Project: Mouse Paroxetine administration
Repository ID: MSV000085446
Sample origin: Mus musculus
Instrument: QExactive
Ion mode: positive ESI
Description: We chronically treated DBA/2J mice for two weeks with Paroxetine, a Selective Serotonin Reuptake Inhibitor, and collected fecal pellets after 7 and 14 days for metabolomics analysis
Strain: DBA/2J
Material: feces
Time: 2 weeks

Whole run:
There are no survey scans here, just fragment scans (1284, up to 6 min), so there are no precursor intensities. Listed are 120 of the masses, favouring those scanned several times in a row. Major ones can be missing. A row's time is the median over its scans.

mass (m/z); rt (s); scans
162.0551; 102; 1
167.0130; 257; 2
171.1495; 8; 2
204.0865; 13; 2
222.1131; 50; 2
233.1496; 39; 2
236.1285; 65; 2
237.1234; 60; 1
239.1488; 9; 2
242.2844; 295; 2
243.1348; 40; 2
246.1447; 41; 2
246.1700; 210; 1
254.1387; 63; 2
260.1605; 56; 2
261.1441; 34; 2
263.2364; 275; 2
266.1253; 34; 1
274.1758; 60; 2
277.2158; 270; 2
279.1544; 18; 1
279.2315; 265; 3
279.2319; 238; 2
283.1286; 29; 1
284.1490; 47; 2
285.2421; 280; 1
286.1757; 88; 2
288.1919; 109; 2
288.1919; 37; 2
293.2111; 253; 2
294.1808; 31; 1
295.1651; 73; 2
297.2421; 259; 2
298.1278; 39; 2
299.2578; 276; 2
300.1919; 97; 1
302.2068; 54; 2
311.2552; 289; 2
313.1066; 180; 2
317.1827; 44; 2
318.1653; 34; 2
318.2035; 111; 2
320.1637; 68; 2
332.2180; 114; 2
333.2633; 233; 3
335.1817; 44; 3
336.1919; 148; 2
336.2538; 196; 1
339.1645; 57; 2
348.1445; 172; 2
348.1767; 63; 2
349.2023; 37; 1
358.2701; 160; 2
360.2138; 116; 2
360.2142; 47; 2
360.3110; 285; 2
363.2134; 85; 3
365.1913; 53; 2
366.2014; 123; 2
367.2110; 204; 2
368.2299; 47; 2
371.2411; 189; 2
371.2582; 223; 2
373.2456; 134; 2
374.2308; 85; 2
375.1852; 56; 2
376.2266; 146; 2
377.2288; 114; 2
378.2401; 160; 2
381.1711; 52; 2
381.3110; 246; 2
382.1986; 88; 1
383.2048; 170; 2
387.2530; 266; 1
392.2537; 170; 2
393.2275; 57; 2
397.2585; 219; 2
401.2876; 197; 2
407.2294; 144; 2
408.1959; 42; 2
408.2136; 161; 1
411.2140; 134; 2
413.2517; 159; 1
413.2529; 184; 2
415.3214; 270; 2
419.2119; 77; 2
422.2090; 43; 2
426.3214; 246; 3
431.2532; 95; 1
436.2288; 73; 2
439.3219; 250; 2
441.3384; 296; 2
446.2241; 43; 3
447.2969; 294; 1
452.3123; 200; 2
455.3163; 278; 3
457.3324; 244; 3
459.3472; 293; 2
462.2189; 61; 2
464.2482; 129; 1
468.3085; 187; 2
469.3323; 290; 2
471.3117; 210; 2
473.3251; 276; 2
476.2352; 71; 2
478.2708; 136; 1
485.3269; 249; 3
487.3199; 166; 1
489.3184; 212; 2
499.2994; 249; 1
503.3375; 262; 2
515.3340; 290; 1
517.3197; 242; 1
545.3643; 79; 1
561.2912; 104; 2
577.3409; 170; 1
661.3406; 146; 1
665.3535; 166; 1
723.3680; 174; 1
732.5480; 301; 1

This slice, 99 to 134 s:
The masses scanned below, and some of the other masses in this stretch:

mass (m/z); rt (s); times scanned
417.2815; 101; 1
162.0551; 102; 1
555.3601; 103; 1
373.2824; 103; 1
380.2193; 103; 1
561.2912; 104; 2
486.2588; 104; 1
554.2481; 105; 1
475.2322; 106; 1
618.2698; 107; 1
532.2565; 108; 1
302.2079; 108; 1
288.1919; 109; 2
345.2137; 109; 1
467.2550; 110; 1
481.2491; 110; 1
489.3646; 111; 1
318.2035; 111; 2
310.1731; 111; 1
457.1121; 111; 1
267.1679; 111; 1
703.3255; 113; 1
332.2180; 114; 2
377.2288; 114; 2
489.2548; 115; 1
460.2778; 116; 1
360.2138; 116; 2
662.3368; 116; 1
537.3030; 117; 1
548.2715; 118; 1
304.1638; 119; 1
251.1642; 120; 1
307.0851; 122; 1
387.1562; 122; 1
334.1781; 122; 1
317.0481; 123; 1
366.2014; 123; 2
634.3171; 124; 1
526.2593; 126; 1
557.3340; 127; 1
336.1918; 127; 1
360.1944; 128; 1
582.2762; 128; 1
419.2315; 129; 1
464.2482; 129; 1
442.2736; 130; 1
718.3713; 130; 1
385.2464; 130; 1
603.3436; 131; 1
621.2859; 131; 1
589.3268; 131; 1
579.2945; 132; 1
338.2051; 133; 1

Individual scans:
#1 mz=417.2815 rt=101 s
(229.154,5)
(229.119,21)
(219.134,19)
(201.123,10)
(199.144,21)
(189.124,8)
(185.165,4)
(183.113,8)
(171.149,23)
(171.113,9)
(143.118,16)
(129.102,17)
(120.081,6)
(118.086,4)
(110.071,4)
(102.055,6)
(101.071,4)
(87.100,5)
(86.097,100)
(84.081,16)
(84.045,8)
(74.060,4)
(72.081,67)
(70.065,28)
By mass alone: 102.055 C4H8NO2+, 86.097 C5H12N+, 84.081 C5H10N+, 84.045 C4H6NO+, 72.081 C4H10N+, 70.065 C4H8N+.

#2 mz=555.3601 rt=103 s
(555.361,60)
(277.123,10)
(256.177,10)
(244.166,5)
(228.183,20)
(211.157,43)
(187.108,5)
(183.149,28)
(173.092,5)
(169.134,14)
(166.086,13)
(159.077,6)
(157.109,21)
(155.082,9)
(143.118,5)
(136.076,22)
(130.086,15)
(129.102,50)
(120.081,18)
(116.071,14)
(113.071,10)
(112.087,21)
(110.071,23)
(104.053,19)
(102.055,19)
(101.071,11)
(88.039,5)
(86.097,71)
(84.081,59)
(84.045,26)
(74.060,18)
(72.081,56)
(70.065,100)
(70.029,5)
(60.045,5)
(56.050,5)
Best ion formula, uncertain: C25H47N8O6+.
Assigned peaks: 56.050 C3H6N+; 60.045 C2H6NO+; 70.029 C3H4NO+; 70.065 C4H8N+; 72.081 C4H10N+; 74.060 C3H8NO+; 84.045 C4H6NO+; 84.081 C5H10N+; 86.097 C5H12N+; 88.039 C3H6NO2+; 101.071 C4H9N2O+; 102.055 C4H8NO2+; 110.071 C5H8N3+; 112.087 C5H10N3+; 113.071 C5H9N2O+; 116.071 C5H10NO2+; 130.086 C6H12NO2+; 136.076 C8H10NO+; 143.118 C7H15N2O+; 155.082 C7H11N2O2+; 157.109 C6H13N4O+; 159.077 C6H11N2O3+; 166.086 C9H12NO2+; 169.134 C9H17N2O+; 173.092 C7H13N2O3+; 183.149 C10H19N2O+; 187.108 C8H15N2O3+; 228.183 C10H22N5O+; 244.166 C11H22N3O3+; 256.177 C11H22N5O2+; 277.123 C19H17O2+; 555.361 C25H47N8O6+ precursor

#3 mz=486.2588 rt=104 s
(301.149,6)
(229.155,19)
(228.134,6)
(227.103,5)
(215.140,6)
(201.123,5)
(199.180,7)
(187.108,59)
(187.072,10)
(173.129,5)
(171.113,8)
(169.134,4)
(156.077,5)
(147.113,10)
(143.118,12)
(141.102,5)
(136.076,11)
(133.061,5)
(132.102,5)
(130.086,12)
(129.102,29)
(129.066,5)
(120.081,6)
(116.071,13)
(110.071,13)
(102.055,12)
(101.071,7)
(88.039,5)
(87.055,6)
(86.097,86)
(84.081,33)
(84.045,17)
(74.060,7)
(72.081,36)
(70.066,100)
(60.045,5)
C21H36N5O8+; most likely C21H35N5O8 as [M+H]+. No structure assigned.
Assigned peaks: 60.045 C2H6NO+; 70.066 C4H8N+; 72.081 C4H10N+; 74.060 C3H8NO+; 84.045 C4H6NO+; 84.081 C5H10N+; 86.097 C5H12N+; 87.055 C3H7N2O+; 88.039 C3H6NO2+; 101.071 C4H9N2O+; 102.055 C4H8NO2+; 110.071 C5H8N3+; 116.071 C5H10NO2+; 129.066 C5H9N2O2+; 130.086 C6H12NO2+; 132.102 C6H14NO2+; 133.061 C4H9N2O3+; 136.076 C8H10NO+; 141.102 C7H13N2O+; 143.118 C7H15N2O+; 147.113 C6H15N2O2+; 156.077 C6H10N3O2+; 169.134 C9H17N2O+; 171.113 C8H15N2O2+; 173.129 C8H17N2O2+; 187.072 C7H11N2O4+; 187.108 C8H15N2O3+; 199.180 C11H23N2O+; 201.123 C9H17N2O3+; 215.140 C10H19N2O3+; 227.103 C10H15N2O4+; 228.134 C10H18N3O3+; 229.155 C11H21N2O3+

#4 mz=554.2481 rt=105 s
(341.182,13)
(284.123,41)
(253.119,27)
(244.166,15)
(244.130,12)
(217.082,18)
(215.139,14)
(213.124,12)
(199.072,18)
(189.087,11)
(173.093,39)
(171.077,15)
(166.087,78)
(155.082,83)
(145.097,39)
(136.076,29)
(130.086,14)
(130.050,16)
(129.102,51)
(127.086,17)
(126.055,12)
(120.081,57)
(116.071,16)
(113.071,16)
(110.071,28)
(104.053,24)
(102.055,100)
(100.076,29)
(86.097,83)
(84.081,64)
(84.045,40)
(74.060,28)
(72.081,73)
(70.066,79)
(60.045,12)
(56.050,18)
By mass alone: 145.097 C6H13N2O2+, 130.050 C5H8NO3+, 116.071 C5H10NO2+, 113.071 C5H9N2O+, 102.055 C4H8NO2+, 86.097 C5H12N+, 84.081 C5H10N+, 84.045 C4H6NO+, 74.060 C3H8NO+, 72.081 C4H10N+, 70.066 C4H8N+, 60.045 C2H6NO+, 56.050 C3H6N+.

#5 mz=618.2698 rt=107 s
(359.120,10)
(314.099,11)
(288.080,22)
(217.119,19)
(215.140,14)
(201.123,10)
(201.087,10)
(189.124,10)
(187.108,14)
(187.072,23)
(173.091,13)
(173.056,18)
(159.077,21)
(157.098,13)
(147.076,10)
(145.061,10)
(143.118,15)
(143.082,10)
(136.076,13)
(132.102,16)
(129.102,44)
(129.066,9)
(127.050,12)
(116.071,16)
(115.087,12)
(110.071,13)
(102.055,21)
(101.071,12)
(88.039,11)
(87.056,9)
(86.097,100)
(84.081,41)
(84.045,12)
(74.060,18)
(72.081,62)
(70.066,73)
By mass alone: 147.076 C5H11N2O3+, 143.082 C6H11N2O2+, 136.076 C8H10NO+, 129.066 C5H9N2O2+, 127.050 C5H7N2O2+, 116.071 C5H10NO2+, 115.087 C5H11N2O+, 102.055 C4H8NO2+, 101.071 C4H9N2O+, 88.039 C3H6NO2+, 87.056 C3H7N2O+, 86.097 C5H12N+, 84.081 C5H10N+, 84.045 C4H6NO+, 74.060 C3H8NO+, 72.081 C4H10N+, 70.066 C4H8N+. Formula candidates: C23H44N3O16+ 0.08.

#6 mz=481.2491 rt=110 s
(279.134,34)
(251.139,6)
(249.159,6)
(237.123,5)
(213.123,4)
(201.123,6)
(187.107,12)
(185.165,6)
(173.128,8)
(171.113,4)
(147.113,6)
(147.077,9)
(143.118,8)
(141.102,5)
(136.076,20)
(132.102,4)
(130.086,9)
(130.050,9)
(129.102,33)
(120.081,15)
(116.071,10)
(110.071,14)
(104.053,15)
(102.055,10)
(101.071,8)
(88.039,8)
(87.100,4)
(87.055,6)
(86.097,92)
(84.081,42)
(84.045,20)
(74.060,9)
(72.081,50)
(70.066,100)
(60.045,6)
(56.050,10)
By mass alone: 130.050 C5H8NO3+, 116.071 C5H10NO2+, 102.055 C4H8NO2+, 101.071 C4H9N2O+, 88.039 C3H6NO2+, 87.055 C3H7N2O+, 86.097 C5H12N+, 84.081 C5H10N+, 84.045 C4H6NO+, 74.060 C3H8NO+, 72.081 C4H10N+, 70.066 C4H8N+, 60.045 C2H6NO+, 56.050 C3H6N+.

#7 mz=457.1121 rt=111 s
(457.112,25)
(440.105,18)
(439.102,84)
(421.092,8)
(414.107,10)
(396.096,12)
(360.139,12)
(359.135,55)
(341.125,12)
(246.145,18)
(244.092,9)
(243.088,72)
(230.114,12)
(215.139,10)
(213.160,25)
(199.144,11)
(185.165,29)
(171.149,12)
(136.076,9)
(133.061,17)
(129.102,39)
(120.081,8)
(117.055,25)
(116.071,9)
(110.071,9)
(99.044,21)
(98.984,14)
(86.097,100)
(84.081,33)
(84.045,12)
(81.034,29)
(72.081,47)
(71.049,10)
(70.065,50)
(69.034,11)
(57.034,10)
Likely flavin mononucleotide, Cc1cc2nc3c(O)nc(=O)nc-3n(CC(O)C(O)C(O)COP(=O)(O)O)c2cc1C (C17H21N4O9P, [M+H]+). Likely class: Pteridines and derivatives.
Structure candidates for C17H21N4O9P [M+H]+, most likely first: flavin mononucleotide, Cc1cc2nc3c(O)nc(=O)nc-3n(CC(O)C(O)C(O)COP(=O)(O)O)c2cc1C: 85%; Cc1cc2nc3c(=O)[nH]c(=O)nc-3n(CC(O)C(OP(=O)(O)O)C(O)CO)c2cc1C: 4%; something else: 11%
Assigned peaks: 57.034 C3H5O+; 69.034 C4H5O+; 70.065 C4H8N+; 71.049 C4H7O+; 72.081 C4H10N+; 81.034 C5H5O+; 84.045 C4H6NO+; 84.081 C5H10N+; 86.097 C5H12N+; 98.984 H4O4P+; 99.044 C5H7O2+; 110.071 C5H8N3+; 116.071 C5H10NO2+; 117.055 C5H9O3+; 133.061 C4H9N2O3+; 136.076 C8H10NO+; 230.114 C9H16N3O4+; 359.135 C17H19N4O5+; 396.096 C16H19N3O7P+; 414.107 C16H21N3O8P+; 421.092 C17H18N4O7P+; 439.102 C17H20N4O8P+; 457.112 C17H22N4O9P+ precursor

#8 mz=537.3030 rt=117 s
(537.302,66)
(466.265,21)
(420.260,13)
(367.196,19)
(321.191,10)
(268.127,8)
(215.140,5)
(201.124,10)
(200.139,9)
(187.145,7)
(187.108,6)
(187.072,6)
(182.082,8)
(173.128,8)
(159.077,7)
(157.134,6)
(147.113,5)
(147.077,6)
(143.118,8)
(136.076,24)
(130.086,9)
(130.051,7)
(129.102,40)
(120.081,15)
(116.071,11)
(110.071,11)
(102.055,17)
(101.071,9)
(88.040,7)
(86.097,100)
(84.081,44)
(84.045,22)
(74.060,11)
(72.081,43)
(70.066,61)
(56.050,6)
Best ion formula, uncertain: C23H42N6NaO7+. This spectrum alone may not be enough to confirm it.
Assigned peaks: 56.050 C3H6N+; 70.066 C4H8N+; 72.081 C4H10N+; 74.060 C3H8NO+; 84.045 C4H6NO+; 84.081 C5H10N+; 86.097 C5H12N+; 88.040 C3H6NO2+; 101.071 C4H9N2O+; 102.055 C4H8NO2+; 110.071 C5H8N3+; 116.071 C5H10NO2+; 130.051 C5H8NO3+; 130.086 C6H12NO2+; 136.076 C8H10NO+; 143.118 C7H15N2O+; 147.077 C5H11N2O3+; 147.113 C6H15N2O2+; 157.134 C8H17N2O+; 159.077 C6H11N2O3+; 173.128 C8H17N2O2+; 182.082 C9H12NO3+; 187.145 C9H19N2O2+; 200.139 C9H18N3O2+; 537.302 C23H42N6NaO7+ precursor

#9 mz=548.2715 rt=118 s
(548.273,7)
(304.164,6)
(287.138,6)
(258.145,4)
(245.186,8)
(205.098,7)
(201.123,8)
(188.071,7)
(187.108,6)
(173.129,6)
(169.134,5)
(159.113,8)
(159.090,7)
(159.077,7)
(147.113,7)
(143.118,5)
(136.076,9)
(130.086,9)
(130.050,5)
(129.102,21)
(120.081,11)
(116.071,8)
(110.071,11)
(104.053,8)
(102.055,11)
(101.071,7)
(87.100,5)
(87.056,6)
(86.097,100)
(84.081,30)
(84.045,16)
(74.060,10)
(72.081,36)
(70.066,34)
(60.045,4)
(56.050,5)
Best ion formula, uncertain: C24H39N5NaO8+. Another ion of the same compound would help confirm this.
Assigned peaks: 56.050 C3H6N+; 60.045 C2H6NO+; 70.066 C4H8N+; 72.081 C4H10N+; 74.060 C3H8NO+; 84.045 C4H6NO+; 84.081 C5H10N+; 86.097 C5H12N+; 87.056 C3H7N2O+; 101.071 C4H9N2O+; 102.055 C4H8NO2+; 110.071 C5H8N3+; 116.071 C5H10NO2+; 130.050 C5H8NO3+; 130.086 C6H12NO2+; 136.076 C8H10NO+; 143.118 C7H15N2O+; 147.113 C6H15N2O2+; 159.077 C6H11N2O3+; 159.090 C8H12N2Na+; 159.113 C7H15N2O2+; 169.134 C9H17N2O+; 173.129 C8H17N2O2+; 187.108 C8H15N2O3+; 188.071 C11H10NO2+; 201.123 C9H17N2O3+; 245.186 C12H25N2O3+; 258.145 C11H20N3O4+; 548.273 C24H39N5NaO8+ precursor

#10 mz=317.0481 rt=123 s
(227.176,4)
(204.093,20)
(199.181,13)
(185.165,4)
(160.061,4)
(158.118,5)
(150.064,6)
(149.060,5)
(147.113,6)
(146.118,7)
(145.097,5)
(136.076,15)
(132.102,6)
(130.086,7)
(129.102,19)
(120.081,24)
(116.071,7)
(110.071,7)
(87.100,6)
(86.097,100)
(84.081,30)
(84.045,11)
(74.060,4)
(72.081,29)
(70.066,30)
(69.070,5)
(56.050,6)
By mass alone: 116.071 C5H10NO2+, 86.097 C5H12N+, 84.081 C5H10N+, 84.045 C4H6NO+, 72.081 C4H10N+, 70.066 C4H8N+, 69.070 C5H9+, 56.050 C3H6N+.

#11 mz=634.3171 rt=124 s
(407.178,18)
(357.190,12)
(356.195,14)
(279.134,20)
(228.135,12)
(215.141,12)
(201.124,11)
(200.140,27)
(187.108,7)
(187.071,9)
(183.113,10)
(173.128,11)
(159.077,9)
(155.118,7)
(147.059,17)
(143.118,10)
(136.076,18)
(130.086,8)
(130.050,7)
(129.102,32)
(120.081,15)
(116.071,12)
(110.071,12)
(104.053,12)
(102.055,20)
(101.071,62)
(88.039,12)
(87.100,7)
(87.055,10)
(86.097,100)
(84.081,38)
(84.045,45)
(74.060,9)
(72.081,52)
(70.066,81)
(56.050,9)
By mass alone: 130.050 C5H8NO3+, 116.071 C5H10NO2+, 102.055 C4H8NO2+, 101.071 C4H9N2O+, 88.039 C3H6NO2+, 87.055 C3H7N2O+, 86.097 C5H12N+, 84.081 C5H10N+, 84.045 C4H6NO+, 74.060 C3H8NO+, 72.081 C4H10N+, 70.066 C4H8N+, 56.050 C3H6N+.

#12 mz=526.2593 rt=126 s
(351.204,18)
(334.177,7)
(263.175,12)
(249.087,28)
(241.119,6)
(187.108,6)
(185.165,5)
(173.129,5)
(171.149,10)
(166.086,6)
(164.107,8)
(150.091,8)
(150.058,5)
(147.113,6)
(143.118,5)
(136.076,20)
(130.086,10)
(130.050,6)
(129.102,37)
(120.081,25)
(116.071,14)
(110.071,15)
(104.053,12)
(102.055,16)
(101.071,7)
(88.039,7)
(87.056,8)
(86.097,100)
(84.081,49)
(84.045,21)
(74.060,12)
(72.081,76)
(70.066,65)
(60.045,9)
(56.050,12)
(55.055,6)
By mass alone: 130.050 C5H8NO3+, 116.071 C5H10NO2+, 102.055 C4H8NO2+, 101.071 C4H9N2O+, 88.039 C3H6NO2+, 87.056 C3H7N2O+, 86.097 C5H12N+, 84.081 C5H10N+, 84.045 C4H6NO+, 74.060 C3H8NO+, 72.081 C4H10N+, 70.066 C4H8N+, 60.045 C2H6NO+, 56.050 C3H6N+, 55.055 C4H7+.

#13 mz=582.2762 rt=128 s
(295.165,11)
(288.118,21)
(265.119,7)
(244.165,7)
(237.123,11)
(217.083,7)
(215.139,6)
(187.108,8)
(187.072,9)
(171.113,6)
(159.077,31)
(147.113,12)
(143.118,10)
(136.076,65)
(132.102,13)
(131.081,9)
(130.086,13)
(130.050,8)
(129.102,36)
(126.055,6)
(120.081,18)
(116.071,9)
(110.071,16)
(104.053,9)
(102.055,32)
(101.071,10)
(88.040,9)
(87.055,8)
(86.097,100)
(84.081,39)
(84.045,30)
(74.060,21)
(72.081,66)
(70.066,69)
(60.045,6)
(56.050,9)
By mass alone: 147.113 C6H15N2O2+, 131.081 C5H11N2O2+, 130.050 C5H8NO3+, 116.071 C5H10NO2+, 102.055 C4H8NO2+, 101.071 C4H9N2O+, 88.040 C3H6NO2+, 87.055 C3H7N2O+, 86.097 C5H12N+, 84.081 C5H10N+, 84.045 C4H6NO+, 74.060 C3H8NO+, 72.081 C4H10N+, 70.066 C4H8N+, 60.045 C2H6NO+, 56.050 C3H6N+.

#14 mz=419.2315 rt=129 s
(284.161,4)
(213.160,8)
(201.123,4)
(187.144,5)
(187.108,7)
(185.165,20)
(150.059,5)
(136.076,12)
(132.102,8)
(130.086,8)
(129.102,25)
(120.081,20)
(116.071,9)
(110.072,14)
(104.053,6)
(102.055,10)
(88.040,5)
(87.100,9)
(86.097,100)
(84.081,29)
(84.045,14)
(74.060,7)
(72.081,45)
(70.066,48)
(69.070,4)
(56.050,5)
By mass alone: 116.071 C5H10NO2+, 102.055 C4H8NO2+, 86.097 C5H12N+, 84.081 C5H10N+, 84.045 C4H6NO+, 74.060 C3H8NO+, 72.081 C4H10N+, 70.066 C4H8N+.

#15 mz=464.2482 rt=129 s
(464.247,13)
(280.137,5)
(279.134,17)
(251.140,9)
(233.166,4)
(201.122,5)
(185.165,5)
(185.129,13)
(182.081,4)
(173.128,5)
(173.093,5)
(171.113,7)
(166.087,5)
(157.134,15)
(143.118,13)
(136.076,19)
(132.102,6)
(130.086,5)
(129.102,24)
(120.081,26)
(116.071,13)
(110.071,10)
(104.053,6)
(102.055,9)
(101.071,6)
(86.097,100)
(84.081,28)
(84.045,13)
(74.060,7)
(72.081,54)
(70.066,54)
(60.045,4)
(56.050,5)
By mass alone: 116.071 C5H10NO2+, 102.055 C4H8NO2+, 101.071 C4H9N2O+, 86.097 C5H12N+, 84.081 C5H10N+, 84.045 C4H6NO+, 74.060 C3H8NO+, 72.081 C4H10N+, 70.066 C4H8N+.

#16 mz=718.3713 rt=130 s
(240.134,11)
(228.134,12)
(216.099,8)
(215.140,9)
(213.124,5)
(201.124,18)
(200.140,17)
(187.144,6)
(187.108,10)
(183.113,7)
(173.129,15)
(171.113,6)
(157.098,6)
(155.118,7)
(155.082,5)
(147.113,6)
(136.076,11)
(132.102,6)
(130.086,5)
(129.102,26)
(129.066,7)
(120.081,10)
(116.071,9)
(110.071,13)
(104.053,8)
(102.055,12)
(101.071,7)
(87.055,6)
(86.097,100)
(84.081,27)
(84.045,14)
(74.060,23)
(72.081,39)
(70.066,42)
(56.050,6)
By mass alone: 147.113 C6H15N2O2+, 136.076 C8H10NO+, 129.066 C5H9N2O2+, 116.071 C5H10NO2+, 102.055 C4H8NO2+, 101.071 C4H9N2O+, 87.055 C3H7N2O+, 86.097 C5H12N+, 84.081 C5H10N+, 84.045 C4H6NO+, 74.060 C3H8NO+, 72.081 C4H10N+, 70.066 C4H8N+, 56.050 C3H6N+.

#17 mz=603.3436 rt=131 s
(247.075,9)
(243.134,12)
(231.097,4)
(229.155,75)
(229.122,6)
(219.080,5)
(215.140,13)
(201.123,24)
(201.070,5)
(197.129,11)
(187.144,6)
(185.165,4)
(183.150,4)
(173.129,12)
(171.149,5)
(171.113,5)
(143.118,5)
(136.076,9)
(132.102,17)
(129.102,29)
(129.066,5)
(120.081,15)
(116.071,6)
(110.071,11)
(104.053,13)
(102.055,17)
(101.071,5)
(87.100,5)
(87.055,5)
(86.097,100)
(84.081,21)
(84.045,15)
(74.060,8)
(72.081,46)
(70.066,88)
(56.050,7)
By mass alone: 116.071 C5H10NO2+, 102.055 C4H8NO2+, 101.071 C4H9N2O+, 86.097 C5H12N+, 84.081 C5H10N+, 84.045 C4H6NO+, 74.060 C3H8NO+, 72.081 C4H10N+, 70.066 C4H8N+, 56.050 C3H6N+.

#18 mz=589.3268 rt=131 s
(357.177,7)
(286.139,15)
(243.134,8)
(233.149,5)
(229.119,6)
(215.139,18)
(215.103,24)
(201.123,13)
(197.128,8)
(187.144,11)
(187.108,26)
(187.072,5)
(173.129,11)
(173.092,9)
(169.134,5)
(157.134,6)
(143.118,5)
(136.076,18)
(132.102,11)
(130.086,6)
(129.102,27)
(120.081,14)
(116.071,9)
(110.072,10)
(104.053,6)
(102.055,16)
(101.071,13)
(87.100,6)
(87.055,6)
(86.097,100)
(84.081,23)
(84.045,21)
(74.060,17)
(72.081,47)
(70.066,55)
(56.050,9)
By mass alone: 173.092 C7H13N2O3+, 116.071 C5H10NO2+, 102.055 C4H8NO2+, 101.071 C4H9N2O+, 87.055 C3H7N2O+, 86.097 C5H12N+, 84.081 C5H10N+, 84.045 C4H6NO+, 74.060 C3H8NO+, 72.081 C4H10N+, 70.066 C4H8N+, 56.050 C3H6N+.

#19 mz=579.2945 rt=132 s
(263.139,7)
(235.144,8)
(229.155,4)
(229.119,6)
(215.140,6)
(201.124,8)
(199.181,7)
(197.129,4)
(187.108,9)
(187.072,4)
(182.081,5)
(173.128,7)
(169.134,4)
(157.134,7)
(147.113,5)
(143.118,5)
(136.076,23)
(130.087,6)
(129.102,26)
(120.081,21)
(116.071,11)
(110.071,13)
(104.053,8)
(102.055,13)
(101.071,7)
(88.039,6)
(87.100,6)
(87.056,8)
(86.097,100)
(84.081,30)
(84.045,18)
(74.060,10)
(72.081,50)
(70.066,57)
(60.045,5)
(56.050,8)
By mass alone: 116.071 C5H10NO2+, 102.055 C4H8NO2+, 101.071 C4H9N2O+, 88.039 C3H6NO2+, 87.056 C3H7N2O+, 86.097 C5H12N+, 84.081 C5H10N+, 84.045 C4H6NO+, 74.060 C3H8NO+, 72.081 C4H10N+, 70.066 C4H8N+, 56.050 C3H6N+.

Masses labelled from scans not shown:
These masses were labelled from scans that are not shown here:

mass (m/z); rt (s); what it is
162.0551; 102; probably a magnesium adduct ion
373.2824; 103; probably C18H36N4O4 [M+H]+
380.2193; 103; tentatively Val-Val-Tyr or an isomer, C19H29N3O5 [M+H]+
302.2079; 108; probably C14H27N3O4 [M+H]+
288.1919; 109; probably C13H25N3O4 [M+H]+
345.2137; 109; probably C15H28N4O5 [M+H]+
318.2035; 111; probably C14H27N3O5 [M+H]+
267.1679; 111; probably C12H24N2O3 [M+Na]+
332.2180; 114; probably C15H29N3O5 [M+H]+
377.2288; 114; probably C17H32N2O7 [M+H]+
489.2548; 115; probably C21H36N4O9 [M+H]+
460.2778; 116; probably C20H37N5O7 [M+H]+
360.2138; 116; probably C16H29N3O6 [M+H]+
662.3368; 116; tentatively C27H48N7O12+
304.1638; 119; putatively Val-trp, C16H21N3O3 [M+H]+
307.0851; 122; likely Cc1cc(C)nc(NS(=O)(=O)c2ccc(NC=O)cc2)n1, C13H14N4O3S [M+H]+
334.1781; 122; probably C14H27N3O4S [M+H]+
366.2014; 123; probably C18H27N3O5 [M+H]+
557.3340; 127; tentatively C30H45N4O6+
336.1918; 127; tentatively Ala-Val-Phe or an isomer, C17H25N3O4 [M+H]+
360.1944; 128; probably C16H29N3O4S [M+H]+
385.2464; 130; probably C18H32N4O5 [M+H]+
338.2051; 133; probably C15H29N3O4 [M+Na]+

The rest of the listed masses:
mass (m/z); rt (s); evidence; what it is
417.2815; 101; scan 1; not assigned
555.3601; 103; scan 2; tentatively C25H47N8O6+
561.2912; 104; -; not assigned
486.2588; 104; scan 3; probably C21H35N5O8 [M+H]+
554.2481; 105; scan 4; not assigned
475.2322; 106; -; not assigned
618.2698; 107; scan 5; not assigned
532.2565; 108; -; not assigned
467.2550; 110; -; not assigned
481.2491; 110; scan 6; not assigned
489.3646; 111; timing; probably [2M+H]+ of the molecule that gives 267.1679 (C12H24N2O3)
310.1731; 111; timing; probably [M+Na]+ of the molecule that gives 288.1919 (C13H25N3O4)
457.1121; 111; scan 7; likely flavin mononucleotide, C17H21N4O9P [M+H]+
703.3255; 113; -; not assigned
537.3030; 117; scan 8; tentatively C23H42N6NaO7+
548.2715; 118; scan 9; tentatively C24H39N5NaO8+
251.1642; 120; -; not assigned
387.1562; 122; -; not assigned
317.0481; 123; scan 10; not assigned
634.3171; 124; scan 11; not assigned
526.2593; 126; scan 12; not assigned
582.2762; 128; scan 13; not assigned
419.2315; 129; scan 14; not assigned
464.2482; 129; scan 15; not assigned
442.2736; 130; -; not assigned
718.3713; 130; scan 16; not assigned
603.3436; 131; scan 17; not assigned
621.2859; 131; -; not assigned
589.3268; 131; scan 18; not assigned
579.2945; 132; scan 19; not assigned

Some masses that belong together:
- At 109 s, 2 masses probably come from one molecule, C13H25N3O4: 288.1919 [M+H]+ and 310.1731 [M+Na]+.
- At 111 s, 2 masses probably come from one molecule, C12H24N2O3: 267.1679 [M+Na]+ and 489.3646 [2M+H]+.